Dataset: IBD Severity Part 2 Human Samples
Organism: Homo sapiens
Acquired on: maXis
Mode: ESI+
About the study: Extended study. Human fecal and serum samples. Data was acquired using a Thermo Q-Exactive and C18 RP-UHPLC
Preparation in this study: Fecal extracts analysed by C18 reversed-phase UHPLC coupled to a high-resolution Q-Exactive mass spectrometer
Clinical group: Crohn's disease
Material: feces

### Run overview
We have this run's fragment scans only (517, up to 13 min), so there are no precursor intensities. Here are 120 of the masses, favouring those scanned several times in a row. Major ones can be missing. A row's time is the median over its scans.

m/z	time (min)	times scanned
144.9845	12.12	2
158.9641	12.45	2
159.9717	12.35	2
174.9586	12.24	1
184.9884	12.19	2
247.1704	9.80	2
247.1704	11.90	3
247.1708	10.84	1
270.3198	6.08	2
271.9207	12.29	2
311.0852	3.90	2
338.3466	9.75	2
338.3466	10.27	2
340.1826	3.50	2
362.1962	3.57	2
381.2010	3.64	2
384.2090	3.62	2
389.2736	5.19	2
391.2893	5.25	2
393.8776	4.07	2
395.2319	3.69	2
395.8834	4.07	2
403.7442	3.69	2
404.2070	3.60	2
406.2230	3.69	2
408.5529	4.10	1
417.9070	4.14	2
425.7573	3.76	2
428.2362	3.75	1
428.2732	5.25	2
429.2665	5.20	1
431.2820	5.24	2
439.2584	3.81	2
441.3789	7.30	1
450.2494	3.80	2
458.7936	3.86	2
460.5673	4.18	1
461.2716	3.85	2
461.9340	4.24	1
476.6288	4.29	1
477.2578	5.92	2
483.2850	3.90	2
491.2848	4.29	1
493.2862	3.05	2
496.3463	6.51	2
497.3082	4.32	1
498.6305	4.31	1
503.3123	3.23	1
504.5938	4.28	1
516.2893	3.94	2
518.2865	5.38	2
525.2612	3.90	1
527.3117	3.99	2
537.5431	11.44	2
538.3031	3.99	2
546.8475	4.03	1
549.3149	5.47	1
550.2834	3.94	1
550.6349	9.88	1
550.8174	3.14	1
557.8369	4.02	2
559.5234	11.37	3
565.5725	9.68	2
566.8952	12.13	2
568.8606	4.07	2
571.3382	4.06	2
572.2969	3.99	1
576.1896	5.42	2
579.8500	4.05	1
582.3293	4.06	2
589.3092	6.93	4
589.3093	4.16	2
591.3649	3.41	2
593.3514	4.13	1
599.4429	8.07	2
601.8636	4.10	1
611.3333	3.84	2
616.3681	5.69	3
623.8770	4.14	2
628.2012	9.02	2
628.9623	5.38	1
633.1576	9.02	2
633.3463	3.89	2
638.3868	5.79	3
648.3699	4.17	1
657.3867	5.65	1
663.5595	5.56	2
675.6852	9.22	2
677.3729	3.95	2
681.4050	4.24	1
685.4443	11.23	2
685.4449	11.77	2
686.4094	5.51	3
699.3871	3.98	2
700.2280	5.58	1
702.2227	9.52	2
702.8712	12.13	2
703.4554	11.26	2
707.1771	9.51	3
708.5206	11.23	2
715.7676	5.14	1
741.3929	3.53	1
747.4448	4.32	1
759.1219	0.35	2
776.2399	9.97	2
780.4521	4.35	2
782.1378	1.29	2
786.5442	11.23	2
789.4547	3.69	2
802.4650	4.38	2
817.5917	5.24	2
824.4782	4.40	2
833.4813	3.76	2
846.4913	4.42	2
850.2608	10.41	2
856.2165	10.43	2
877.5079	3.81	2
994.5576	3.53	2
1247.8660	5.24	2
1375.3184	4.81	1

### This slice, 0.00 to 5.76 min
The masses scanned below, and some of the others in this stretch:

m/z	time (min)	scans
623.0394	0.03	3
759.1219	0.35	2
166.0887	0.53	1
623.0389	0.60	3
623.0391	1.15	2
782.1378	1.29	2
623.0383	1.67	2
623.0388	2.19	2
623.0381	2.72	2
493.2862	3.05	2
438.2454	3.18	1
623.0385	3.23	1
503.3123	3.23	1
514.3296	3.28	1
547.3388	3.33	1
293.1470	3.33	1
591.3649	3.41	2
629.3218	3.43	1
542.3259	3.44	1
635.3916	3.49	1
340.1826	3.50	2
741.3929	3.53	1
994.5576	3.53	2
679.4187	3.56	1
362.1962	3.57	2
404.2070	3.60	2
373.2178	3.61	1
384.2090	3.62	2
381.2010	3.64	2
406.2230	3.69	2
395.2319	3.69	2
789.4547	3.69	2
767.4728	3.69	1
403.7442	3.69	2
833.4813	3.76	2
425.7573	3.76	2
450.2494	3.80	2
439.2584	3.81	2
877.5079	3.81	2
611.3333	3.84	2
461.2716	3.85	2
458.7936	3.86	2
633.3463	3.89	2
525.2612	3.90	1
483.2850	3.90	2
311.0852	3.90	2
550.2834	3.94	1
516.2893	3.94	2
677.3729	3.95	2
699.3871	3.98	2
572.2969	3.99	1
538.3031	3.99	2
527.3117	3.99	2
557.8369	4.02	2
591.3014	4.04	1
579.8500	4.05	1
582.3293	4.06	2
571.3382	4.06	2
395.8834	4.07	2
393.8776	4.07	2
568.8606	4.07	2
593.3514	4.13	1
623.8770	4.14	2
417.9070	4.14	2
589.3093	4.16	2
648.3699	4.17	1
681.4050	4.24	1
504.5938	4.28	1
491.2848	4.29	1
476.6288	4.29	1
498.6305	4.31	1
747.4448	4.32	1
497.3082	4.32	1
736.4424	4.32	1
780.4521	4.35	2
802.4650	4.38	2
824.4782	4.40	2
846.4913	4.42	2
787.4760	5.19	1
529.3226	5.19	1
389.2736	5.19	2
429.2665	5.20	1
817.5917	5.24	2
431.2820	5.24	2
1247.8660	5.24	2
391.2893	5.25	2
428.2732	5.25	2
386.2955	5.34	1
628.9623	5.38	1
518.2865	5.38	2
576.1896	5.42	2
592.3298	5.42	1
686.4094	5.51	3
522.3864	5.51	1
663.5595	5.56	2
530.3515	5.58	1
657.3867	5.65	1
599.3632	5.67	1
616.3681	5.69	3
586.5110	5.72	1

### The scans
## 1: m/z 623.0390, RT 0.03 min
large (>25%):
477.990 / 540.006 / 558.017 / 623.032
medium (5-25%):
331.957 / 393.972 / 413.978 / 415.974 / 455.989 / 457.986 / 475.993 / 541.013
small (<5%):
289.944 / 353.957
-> Reads as inorganic or metal-containing ion. A better scan would help confirm this. (p = 0.74)

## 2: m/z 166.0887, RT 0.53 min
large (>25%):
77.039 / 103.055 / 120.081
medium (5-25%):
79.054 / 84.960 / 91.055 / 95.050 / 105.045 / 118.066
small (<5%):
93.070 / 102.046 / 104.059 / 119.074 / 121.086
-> [M+H]+ of C9H11NO2; a weak lead is Phenylalanine, NC(Cc1ccccc1)C(=O)O or something close to it. (p = 0.53).
Structure candidates for C9H11NO2 [M+H]+, most likely first: Phenylalanine, NC(Cc1ccccc1)C(=O)O 0.36 | none of these 0.64
Peaks: m/z 77.039 C6H5+ | m/z 79.054 C6H7+ | m/z 91.055 C7H7+ | m/z 93.070 C7H9+ | m/z 95.050 C6H7O+ | m/z 103.055 C8H7+ | m/z 118.066 C8H8N+ | m/z 120.081 C8H10N+

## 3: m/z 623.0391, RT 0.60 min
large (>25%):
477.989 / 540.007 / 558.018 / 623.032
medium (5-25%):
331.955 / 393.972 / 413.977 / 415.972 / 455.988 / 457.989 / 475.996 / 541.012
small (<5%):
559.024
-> Reads as inorganic or metal-containing ion. A better scan would help confirm this. (p = 0.74)

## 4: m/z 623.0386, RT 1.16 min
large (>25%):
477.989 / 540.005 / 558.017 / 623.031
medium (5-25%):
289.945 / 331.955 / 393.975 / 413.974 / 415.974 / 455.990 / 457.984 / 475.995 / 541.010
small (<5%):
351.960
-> Reads as inorganic or metal-containing ion. A better scan would help confirm this. (p = 0.77)

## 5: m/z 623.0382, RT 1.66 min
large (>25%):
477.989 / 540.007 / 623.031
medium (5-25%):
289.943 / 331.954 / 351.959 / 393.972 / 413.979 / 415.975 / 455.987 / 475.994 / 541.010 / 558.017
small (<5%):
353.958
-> Reads as inorganic or metal-containing ion. A better scan would help confirm this. (p = 0.77)

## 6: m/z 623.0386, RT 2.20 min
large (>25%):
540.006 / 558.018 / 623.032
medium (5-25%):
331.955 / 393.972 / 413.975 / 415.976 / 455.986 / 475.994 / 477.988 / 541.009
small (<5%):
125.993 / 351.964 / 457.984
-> Reads as inorganic or metal-containing ion. A better scan would help confirm this. (p = 0.76)

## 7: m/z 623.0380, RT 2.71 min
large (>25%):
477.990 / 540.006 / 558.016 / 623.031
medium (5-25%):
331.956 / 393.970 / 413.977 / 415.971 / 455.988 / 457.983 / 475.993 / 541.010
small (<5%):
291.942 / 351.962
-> Reads as inorganic or metal-containing ion. A better scan would help confirm this. (p = 0.76)

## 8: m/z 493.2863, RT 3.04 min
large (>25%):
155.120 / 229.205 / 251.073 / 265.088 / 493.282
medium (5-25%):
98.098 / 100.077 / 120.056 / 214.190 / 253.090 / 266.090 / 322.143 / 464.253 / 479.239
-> [M+H]+ of C28H36N4O4; a weak lead is O=C1C2c3cc(ccc3OC2c2ccc(O)cc2)C2CC(O)=NCCCN1CCCCNCCCN2 or something close to it. A better scan would help confirm this. (p = 0.51).
Structure candidates for C28H36N4O4 [M+H]+, most likely first: O=C1C2c3cc(ccc3OC2c2ccc(O)cc2)C2CC(O)=NCCCN1CCCCNCCCN2 0.31 | O=C1CC2NCCCNCCCCN(CCCN1)C(=O)C=Cc1ccc(O)c(c1)Oc1ccc2cc1 0.11 | O=C1CC2NCCCNCCCCN(CCCN1)C(=O)C1c3c(cccc32)OC1c1ccc(O)cc1 0.10 | O=C1CC2NCCCCNCCCN(CCCN1)C(=O)C1c3cc2ccc3OC1c1ccc(O)cc1 0.05 | none of these 0.43
Peaks: m/z 98.098 C6H12N+ | m/z 120.056 C6H6N3+ | m/z 214.190 C11H24N3O+ | m/z 251.073 C10H11N4O4+ | m/z 253.090 C10H13N4O4+ | m/z 322.143 C20H20NO3+ | m/z 464.253 C27H34N3O4+ | m/z 493.282 C28H37N4O4+ precursor

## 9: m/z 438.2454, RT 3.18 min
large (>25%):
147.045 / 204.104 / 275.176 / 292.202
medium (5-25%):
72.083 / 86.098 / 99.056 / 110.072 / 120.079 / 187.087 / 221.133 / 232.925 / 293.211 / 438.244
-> Tentative composition C25H32N3O4+. A better scan would help confirm this. (p = 0.61).
Structure candidates for C25H31N3O4 [M+H]+, most likely first: Lunarine, O=C1CCC23C=CC(=O)NCCCCNCCCNC(=O)C=Cc4ccc(c2c4)OC3C1 0.45 | O=C1CCC23C=CC(=O)NCCCNCCCCNC(=O)C=Cc4ccc(c2c4)OC3C1 0.06 | none of these 0.49
Peaks: m/z 86.098 C5H12N+ | m/z 99.056 C4H7N2O+ | m/z 120.079 C8H10N+ | m/z 147.045 C9H7O2+ | m/z 187.087 C11H11N2O+ | m/z 221.133 C17H17+

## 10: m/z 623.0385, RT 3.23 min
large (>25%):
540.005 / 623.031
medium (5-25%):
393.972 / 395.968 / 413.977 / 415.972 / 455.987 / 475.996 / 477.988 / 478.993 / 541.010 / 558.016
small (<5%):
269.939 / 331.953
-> Reads as inorganic or metal-containing ion. A better scan would help confirm this. (p = 0.76)

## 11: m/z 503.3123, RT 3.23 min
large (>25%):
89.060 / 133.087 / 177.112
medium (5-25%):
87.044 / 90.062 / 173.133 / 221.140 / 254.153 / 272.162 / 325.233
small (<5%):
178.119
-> Likely undecaethylene glycol, OCCOCCOCCOCCOCCOCCOCCOCCOCCOCCOCCO (C22H46O12, [M+H]+). (p = 0.82). Likely class: Organooxygen compounds. A better scan would help confirm this.
Structure candidates for C22H46O12 [M+H]+, most likely first: undecaethylene glycol, OCCOCCOCCOCCOCCOCCOCCOCCOCCOCCOCCO 0.82 | none of these 0.18
Peaks: m/z 87.044 C4H7O2+ | m/z 89.060 C4H9O2+ from *CCOCCO | m/z 173.133 C13H17+ | m/z 221.140 C10H21O5+ from *CCOCCOCCOCCOCCO | m/z 325.233 C19H33O4+

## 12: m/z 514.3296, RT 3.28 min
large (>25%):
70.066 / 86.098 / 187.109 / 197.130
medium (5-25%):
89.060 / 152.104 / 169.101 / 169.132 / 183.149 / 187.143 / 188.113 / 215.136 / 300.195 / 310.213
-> Tentative composition C24H44N5O7+. (p = 0.67).
Peaks: m/z 70.066 C4H8N+ | m/z 152.104 C4H14N3O3+ | m/z 169.101 C13H13+ | m/z 169.132 C9H17N2O+ | m/z 183.149 C10H19N2O+ | m/z 187.143 C9H19N2O2+ | m/z 197.130 C15H17+

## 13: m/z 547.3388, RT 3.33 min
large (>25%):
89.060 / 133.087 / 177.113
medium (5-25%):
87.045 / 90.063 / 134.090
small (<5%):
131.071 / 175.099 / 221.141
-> Likely dodecaethylene glycol, OCCOCCOCCOCCOCCOCCOCCOCCOCCOCCOCCOCCO (C24H50O13, [M+H]+). (p = 0.83). Likely class: Organooxygen compounds.
Structure candidates for C24H50O13 [M+H]+, most likely first: dodecaethylene glycol, OCCOCCOCCOCCOCCOCCOCCOCCOCCOCCOCCOCCO 0.83 | none of these 0.17
Peaks: m/z 87.045 C4H7O2+ | m/z 89.060 C4H9O2+ from *CCOCCO | m/z 131.071 C6H11O3+

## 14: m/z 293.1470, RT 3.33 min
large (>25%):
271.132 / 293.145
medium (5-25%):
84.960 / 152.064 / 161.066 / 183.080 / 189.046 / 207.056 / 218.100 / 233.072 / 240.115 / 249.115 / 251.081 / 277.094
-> Probably not a sample metabolite as such: calcium adduct ion, CaC15H25O3+. (p = 0.55)

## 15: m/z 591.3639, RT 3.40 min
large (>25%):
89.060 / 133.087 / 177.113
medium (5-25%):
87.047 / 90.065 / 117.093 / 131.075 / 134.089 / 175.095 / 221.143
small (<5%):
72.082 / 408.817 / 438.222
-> C26H54O14, seen as [M+H]+; assigned to HO-PEG13-OH, OCCOCCOCCOCCOCCOCCOCCOCCOCCOCCOCCOCCOCCO. (p = 0.95).
Structure candidates for C26H54O14 [M+H]+, most likely first: HO-PEG13-OH, OCCOCCOCCOCCOCCOCCOCCOCCOCCOCCOCCOCCOCCO 0.95 | none of these 0.05
Peaks: m/z 89.060 C4H9O2+ from *CCOCCO | m/z 175.095 C8H15O4+

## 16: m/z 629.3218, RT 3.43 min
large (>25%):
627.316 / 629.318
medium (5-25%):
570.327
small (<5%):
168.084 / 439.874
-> Appears at about the same time as scan 15, and the two masses fit one molecule, C26H54O14, as [M+H]+ there and [M+K]+ here. So this ion is probably C26H54KO14+.

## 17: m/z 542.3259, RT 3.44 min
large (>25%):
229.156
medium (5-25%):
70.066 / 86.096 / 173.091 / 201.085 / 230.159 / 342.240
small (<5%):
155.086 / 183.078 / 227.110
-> Tentative composition C25H44N5O8+. A better scan would help confirm this. (p = 0.69).
Peaks: m/z 70.066 C4H8N+ | m/z 86.096 C5H12N+ | m/z 155.086 C12H11+ | m/z 173.091 C7H13N2O3+ | m/z 201.085 C8H13N2O4+

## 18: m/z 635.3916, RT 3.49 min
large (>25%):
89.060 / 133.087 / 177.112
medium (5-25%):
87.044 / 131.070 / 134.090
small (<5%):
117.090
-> Likely HO-PEG14-OH, OCCOCCOCCOCCOCCOCCOCCOCCOCCOCCOCCOCCOCCOCCO (C28H58O15, [M+H]+). (p = 0.82).
Structure candidates for C28H58O15 [M+H]+, most likely first: HO-PEG14-OH, OCCOCCOCCOCCOCCOCCOCCOCCOCCOCCOCCOCCOCCOCCO 0.82 | none of these 0.18
Peaks: m/z 87.044 C4H7O2+ | m/z 89.060 C4H9O2+ from *CCOCCO | m/z 131.070 C6H11O3+

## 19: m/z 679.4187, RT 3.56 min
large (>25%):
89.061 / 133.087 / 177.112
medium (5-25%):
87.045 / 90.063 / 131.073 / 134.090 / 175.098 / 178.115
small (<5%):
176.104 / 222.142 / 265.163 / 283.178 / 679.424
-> Tentatively HO-PEG15-OH, OCCOCCOCCOCCOCCOCCOCCOCCOCCOCCOCCOCCOCCOCCOCCO (C30H62O16, [M+H]+). A better scan would help confirm this. (p = 0.60).
Structure candidates for C30H62O16 [M+H]+, most likely first: HO-PEG15-OH, OCCOCCOCCOCCOCCOCCOCCOCCOCCOCCOCCOCCOCCOCCOCCO 0.60 | none of these 0.40
Peaks: m/z 87.045 C4H7O2+ | m/z 89.061 C4H9O2+ | m/z 265.163 C12H25O6+

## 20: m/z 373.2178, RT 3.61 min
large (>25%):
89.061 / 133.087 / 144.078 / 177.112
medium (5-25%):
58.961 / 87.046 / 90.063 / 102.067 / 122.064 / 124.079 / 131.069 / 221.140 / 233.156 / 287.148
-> Probably not a sample metabolite as such: magnesium adduct ion, MgC17H35NO4S+. (p = 0.54)

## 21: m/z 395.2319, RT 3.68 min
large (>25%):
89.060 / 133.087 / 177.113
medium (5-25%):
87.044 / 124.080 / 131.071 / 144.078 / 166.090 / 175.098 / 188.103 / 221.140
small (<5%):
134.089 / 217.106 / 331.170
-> Probably not a sample metabolite as such: magnesium adduct ion, MgC18H33N3O5+. (p = 0.52)

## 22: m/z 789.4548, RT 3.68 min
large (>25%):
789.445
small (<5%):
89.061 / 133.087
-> Tentative composition C34H70NaO18+. A better scan would help confirm this.

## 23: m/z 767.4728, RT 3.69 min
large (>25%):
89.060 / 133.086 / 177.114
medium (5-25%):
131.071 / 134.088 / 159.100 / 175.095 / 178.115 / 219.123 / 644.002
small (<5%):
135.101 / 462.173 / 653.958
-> Tentative composition C34H71O18+. A better scan would help confirm this. (p = 0.57).
Structure candidates for C34H70O18 [M+H]+, most likely first: HO-PEG17-OH, OCCOCCOCCOCCOCCOCCOCCOCCOCCOCCOCCOCCOCCOCCOCCOCCOCCO 0.30 | none of these 0.70
Peaks: m/z 89.060 C4H9O2+ | m/z 131.071 C6H11O3+ | m/z 135.101 C6H15O3+ | m/z 159.100 C8H15O3+ | m/z 175.095 C8H15O4+ | m/z 219.123 C10H19O5+

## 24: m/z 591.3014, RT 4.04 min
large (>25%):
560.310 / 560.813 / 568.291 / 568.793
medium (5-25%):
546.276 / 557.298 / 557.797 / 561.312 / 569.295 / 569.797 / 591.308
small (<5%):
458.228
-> Tentative composition C33H41N4O6+. The selected precursor is its M+2 isotope peak.

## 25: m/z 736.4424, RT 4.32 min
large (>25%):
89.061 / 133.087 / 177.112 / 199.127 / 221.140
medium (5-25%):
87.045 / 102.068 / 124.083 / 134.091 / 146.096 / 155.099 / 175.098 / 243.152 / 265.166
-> Tentative composition C32H66NO17+. This spectrum alone may not be enough to confirm it. (p = 0.54).
Peaks: m/z 87.045 C4H7O2+ | m/z 89.061 C4H9O2+

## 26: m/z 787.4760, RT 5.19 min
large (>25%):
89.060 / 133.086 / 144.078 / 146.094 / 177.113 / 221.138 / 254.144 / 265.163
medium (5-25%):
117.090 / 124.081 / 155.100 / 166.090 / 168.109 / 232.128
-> Tentative composition C39H63N8O9+. This spectrum alone may not be enough to confirm it. (p = 0.58).
Peaks: m/z 117.090 C6H13O2+ | m/z 146.094 C10H12N+ | m/z 254.144 C7H20N5O5+

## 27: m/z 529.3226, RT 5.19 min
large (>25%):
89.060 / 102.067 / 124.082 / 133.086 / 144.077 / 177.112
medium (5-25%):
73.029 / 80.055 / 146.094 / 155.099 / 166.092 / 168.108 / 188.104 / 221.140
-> Composition C24H49O12+; not identified further. (p = 0.90).
Structure candidates, most likely first: dodecaethylene glycol, OCCOCCOCCOCCOCCOCCOCCOCCOCCOCCOCCOCCO as [M+H-H2O]+ 0.20 | 18-Crown-6, C1COCCOCCOCCOCCOCCO1 as [2M+H]+ 0.19 | C=COCCOCCOCCOCCOCCOCCOCCOCCOCCOCCOCCO as [M+H]+ 0.04 | none of these 0.57
Peaks: m/z 73.029 C3H5O2+ | m/z 89.060 C4H9O2+

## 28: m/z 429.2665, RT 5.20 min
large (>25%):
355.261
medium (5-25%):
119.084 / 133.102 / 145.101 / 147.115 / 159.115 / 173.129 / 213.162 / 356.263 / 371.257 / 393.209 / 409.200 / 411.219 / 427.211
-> Tentative composition C24H38NaO5+. A better scan would help confirm this. (p = 0.76).
Peaks: m/z 145.101 C11H13+

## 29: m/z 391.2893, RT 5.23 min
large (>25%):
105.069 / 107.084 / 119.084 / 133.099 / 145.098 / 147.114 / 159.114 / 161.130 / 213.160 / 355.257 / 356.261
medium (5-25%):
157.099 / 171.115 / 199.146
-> Tentative composition C24H39O4+. A better scan would help confirm this. (p = 0.88).
Structure candidates, most likely first: CC(CCC(=O)O)C1CCC2C3CC(=O)C4CC(O)CCC4(C)C3CCC12C as [M+H]+ 0.13 | 3beta,7beta-Dihydroxychol-5-en-24-oic Acid, CC(CCC(=O)O)C1CCC2C3C(O)C=C4CC(O)CCC4(C)C3CCC12C as [M+H]+ 0.05 | Muricholic acid, CC(CCC(=O)O)C1CCC2C3C(O)C(O)C4CC(O)CCC4(C)C3CCC12C as [M+H-H2O]+ 0.03 | 12alpha-hydroxy-3-oxo-5beta-cholan-24-oate, CC(CCC(=O)O)C1CCC2C3CCC4CC(=O)CCC4(C)C3CC(O)C12C as [M+H]+ 0.03 | none of these 0.76
Peaks: m/z 105.069 C8H9+ | m/z 107.084 C8H11+ | m/z 119.084 C9H11+ | m/z 147.114 C11H15+ | m/z 157.099 C12H13+ | m/z 161.130 C12H17+ | m/z 171.115 C13H15+ | m/z 199.146 C15H19+ | m/z 355.257 C24H35O2+

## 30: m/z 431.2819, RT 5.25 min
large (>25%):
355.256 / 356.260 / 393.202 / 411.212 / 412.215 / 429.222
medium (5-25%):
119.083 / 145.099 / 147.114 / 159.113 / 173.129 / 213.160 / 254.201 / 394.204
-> Composition C24H40NaO5+; not identified further. A better scan would help confirm this.

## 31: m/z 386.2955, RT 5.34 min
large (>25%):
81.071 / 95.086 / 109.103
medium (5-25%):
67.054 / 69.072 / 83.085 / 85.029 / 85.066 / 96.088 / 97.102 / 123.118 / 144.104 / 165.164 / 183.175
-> Tentative composition C21H40NO5+. (p = 0.72).
Peaks: m/z 67.054 C5H7+ | m/z 81.071 C6H9+ | m/z 83.085 C6H11+ | m/z 85.029 C4H5O2+ | m/z 85.066 C5H9O+ | m/z 95.086 C7H11+ | m/z 97.102 C7H13+ | m/z 123.118 C9H15+ | m/z 165.164 C12H21+ | m/z 183.175 C12H23O+

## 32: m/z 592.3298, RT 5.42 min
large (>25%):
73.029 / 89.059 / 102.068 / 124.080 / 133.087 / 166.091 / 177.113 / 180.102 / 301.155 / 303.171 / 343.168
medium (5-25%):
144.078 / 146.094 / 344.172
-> Tentative composition C28H50NO12+. (p = 0.52).
Peaks: m/z 73.029 C3H5O2+ | m/z 89.059 C4H9O2+ | m/z 180.102 C10H14NO2+ | m/z 301.155 C22H21O+ | m/z 303.171 C22H23O+ | m/z 344.172 C16H26NO7+

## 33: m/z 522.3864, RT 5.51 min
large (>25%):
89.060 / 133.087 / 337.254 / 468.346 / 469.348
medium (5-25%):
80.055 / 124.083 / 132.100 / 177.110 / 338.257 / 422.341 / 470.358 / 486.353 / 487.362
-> [M+H]+ of C30H51NO6; probably Leucocholic acid, CC(C)CC(NC(=O)CCC(C)C1CCC2C3C(O)CC4CC(O)CCC4(C)C3CC(O)C12C)C(=O)O or a near isomer. A better scan would help confirm this. (p = 0.76).
Structure candidates for C30H51NO6 [M+H]+, most likely first: Leucocholic acid, CC(C)CC(NC(=O)CCC(C)C1CCC2C3C(O)CC4CC(O)CCC4(C)C3CC(O)C12C)C(=O)O 0.06 | Ile-CA, CCC(C)C(NC(=O)CCC(C)C1CCC2C3C(O)CC4CC(O)CCC4(C)C3CC(O)C12C)C(=O)O 0.04 | CC(CCC(=O)NCCCCCC(=O)O)C1CCC2C3C(O)CC4CC(O)CCC4(C)C3CC(O)C12C 0.04 | none of these 0.86
Peaks: m/z 132.100 C6H14NO2+ | m/z 337.254 C17H37O6+ | m/z 468.346 C30H46NO3+ | m/z 486.353 C30H48NO4+

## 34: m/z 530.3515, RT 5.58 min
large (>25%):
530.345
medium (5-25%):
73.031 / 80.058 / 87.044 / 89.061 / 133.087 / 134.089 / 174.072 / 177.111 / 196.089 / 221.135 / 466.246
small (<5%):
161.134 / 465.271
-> Likely formula C29H49NO6 ([M+Na]+, ion C29H49NNaO6+). This ion alone may not settle the call. (p = 0.71).
Peaks: m/z 87.044 C4H7O2+ | m/z 174.072 C5H13NNaO4+ | m/z 221.135 C10H21O5+ | m/z 530.345 C29H49NNaO6+ precursor

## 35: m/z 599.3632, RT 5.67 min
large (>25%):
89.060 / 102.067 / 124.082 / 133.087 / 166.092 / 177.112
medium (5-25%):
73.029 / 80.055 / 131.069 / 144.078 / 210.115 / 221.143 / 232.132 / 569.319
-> Tentative composition C28H55O13+. (p = 0.56).
Peaks: m/z 73.029 C3H5O2+ | m/z 89.060 C4H9O2+ | m/z 131.069 C6H11O3+ | m/z 569.319 C26H49O13+

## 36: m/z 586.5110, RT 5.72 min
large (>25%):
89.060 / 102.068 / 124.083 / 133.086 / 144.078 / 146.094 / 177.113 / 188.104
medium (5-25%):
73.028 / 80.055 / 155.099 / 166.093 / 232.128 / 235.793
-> Tentative composition C34H68NO6+. This spectrum alone may not be enough to confirm it. (p = 0.59).
Peaks: m/z 73.028 C3H5O2+

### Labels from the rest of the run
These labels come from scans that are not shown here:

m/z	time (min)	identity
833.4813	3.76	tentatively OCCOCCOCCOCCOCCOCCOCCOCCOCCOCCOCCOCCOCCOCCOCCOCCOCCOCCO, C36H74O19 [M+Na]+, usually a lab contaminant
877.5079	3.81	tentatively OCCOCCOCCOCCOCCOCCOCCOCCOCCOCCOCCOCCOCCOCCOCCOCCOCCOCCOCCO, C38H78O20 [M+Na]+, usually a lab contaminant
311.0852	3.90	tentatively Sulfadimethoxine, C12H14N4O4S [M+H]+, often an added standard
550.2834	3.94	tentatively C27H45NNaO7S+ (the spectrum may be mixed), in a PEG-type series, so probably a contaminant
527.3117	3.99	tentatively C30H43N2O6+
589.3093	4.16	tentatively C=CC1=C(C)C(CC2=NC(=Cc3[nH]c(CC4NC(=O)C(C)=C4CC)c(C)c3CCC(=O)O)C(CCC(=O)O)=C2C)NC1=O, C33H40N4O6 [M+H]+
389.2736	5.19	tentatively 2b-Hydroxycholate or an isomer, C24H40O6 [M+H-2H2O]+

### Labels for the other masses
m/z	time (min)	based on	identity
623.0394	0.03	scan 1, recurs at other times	probably an inorganic or metal-containing ion (perhaps background, or a peak's tail)
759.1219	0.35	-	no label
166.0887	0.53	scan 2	tentatively Phenylalanine or an isomer, C9H11NO2 [M+H]+
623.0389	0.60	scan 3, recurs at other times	probably an inorganic or metal-containing ion (perhaps background, or a peak's tail)
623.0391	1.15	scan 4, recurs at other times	probably an inorganic or metal-containing ion (perhaps background, or a peak's tail)
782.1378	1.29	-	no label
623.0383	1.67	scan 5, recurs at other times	probably an inorganic or metal-containing ion (perhaps background, or a peak's tail)
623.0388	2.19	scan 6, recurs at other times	probably an inorganic or metal-containing ion (perhaps background, or a peak's tail)
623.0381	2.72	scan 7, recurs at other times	probably an inorganic or metal-containing ion (perhaps background, or a peak's tail)
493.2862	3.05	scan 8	tentatively O=C1C2c3cc(ccc3OC2c2ccc(O)cc2)C2CC(O)=NCCCN1CCCCNCCCN2 or an isomer, C28H36N4O4 [M+H]+
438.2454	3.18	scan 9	tentatively C25H32N3O4+
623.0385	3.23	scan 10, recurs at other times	probably an inorganic or metal-containing ion (perhaps background, or a peak's tail)
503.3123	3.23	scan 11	likely undecaethylene glycol, C22H46O12 [M+H]+, usually a lab contaminant
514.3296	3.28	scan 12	tentatively C24H44N5O7+
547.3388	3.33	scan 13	likely dodecaethylene glycol, C24H50O13 [M+H]+, usually a lab contaminant
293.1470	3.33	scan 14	probably a calcium adduct ion
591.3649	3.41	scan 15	HO-PEG13-OH, C26H54O14 [M+H]+, usually a lab contaminant
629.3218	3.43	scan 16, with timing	probably [M+K]+ of the molecule that gives 591.3649 (HO-PEG13-OH), usually a lab contaminant
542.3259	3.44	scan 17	tentatively C25H44N5O8+
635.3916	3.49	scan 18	likely HO-PEG14-OH, C28H58O15 [M+H]+, usually a lab contaminant
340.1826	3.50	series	likely an ethoxylated polymer, in a series with steps of C2H4O
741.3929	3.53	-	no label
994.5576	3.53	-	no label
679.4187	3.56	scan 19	tentatively HO-PEG15-OH, C30H62O16 [M+H]+, usually a lab contaminant
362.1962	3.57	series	likely an ethoxylated polymer, in a series with steps of C2H4O
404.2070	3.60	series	likely an ethoxylated polymer, in a series with steps of C2H4O
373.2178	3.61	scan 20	probably a magnesium adduct ion, in a PEG-type series, so probably a contaminant
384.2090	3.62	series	likely an ethoxylated polymer, in a series with steps of C2H4O
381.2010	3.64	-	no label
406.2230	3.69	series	likely an ethoxylated polymer, in a series with steps of C2H4O
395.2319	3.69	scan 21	probably a magnesium adduct ion, in a PEG-type series, so probably a contaminant
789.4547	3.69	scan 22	tentatively C34H70NaO18+
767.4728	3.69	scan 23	tentatively C34H71O18+
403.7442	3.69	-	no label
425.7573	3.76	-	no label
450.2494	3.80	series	likely an ethoxylated polymer, in a series with steps of C2H4O
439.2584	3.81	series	likely an ethoxylated polymer, in a series with steps of C2H4O
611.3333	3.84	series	likely an ethoxylated polymer, in a series with steps of C2H4O
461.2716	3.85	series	likely an ethoxylated polymer, in a series with steps of C2H4O
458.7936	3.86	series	likely an ethoxylated polymer, in a series with steps of C2H4O
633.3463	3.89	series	likely an ethoxylated polymer, in a series with steps of C2H4O
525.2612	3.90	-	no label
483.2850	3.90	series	likely an ethoxylated polymer, in a series with steps of C2H4O
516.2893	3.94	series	likely an ethoxylated polymer, in a series with steps of C2H4O
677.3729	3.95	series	likely an ethoxylated polymer, in a series with steps of C2H4O
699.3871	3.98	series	likely an ethoxylated polymer, in a series with steps of C2H4O
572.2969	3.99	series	likely an ethoxylated polymer, in a series with steps of C2H4O
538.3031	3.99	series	likely an ethoxylated polymer, in a series with steps of C2H4O
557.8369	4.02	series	likely an ethoxylated polymer, in a series with steps of C2H4O
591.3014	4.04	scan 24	perhaps an isotope peak of C33H41N4O6+
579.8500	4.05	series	likely an ethoxylated polymer, in a series with steps of C2H4O
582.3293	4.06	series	likely an ethoxylated polymer, in a series with steps of C2H4O
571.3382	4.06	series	likely an ethoxylated polymer, in a series with steps of C2H4O
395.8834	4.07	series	likely an ethoxylated polymer, in a series with steps of C2H4O
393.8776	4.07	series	likely an ethoxylated polymer, in a series with steps of C2H4O
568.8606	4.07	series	likely an ethoxylated polymer, in a series with steps of C2H4O
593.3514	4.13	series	likely an ethoxylated polymer, in a series with steps of C2H4O
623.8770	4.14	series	likely an ethoxylated polymer, in a series with steps of C2H4O
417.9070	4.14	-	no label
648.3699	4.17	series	likely an ethoxylated polymer, in a series with steps of C2H4O
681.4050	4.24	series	likely an ethoxylated polymer, in a series with steps of C2H4O
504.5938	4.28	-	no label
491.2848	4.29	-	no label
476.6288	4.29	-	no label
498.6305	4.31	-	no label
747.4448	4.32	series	likely an ethoxylated polymer, in a series with steps of C2H4O
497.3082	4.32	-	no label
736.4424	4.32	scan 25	tentatively C32H66NO17+
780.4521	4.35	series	likely an ethoxylated polymer, in a series with steps of C2H4O
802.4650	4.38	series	likely an ethoxylated polymer, in a series with steps of C2H4O
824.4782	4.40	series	likely an ethoxylated polymer, in a series with steps of C2H4O
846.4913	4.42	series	likely an ethoxylated polymer, in a series with steps of C2H4O
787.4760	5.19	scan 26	tentatively C39H63N8O9+
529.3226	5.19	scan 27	C24H49O12+
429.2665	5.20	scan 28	tentatively C24H38NaO5+
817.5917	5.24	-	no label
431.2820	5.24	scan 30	probably C24H40NaO5+
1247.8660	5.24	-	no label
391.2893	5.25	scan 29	tentatively C24H39O4+
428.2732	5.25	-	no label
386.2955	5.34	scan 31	tentatively C21H40NO5+
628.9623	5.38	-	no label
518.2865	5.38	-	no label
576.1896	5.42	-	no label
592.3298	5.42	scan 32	tentatively C28H50NO12+
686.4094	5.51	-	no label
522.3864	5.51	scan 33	likely Leucocholic acid or an isomer, C30H51NO6 [M+H]+
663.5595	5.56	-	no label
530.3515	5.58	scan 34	probably C29H49NO6 [M+Na]+
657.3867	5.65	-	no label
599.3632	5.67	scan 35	tentatively C28H55O13+
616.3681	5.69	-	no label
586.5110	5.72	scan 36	tentatively C34H68NO6+

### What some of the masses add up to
- At 3.41 min, 2 masses probably come from one molecule, HO-PEG13-OH (C26H54O14), usually a lab contaminant: 591.3649 [M+H]+ and 629.3218 [M+K]+.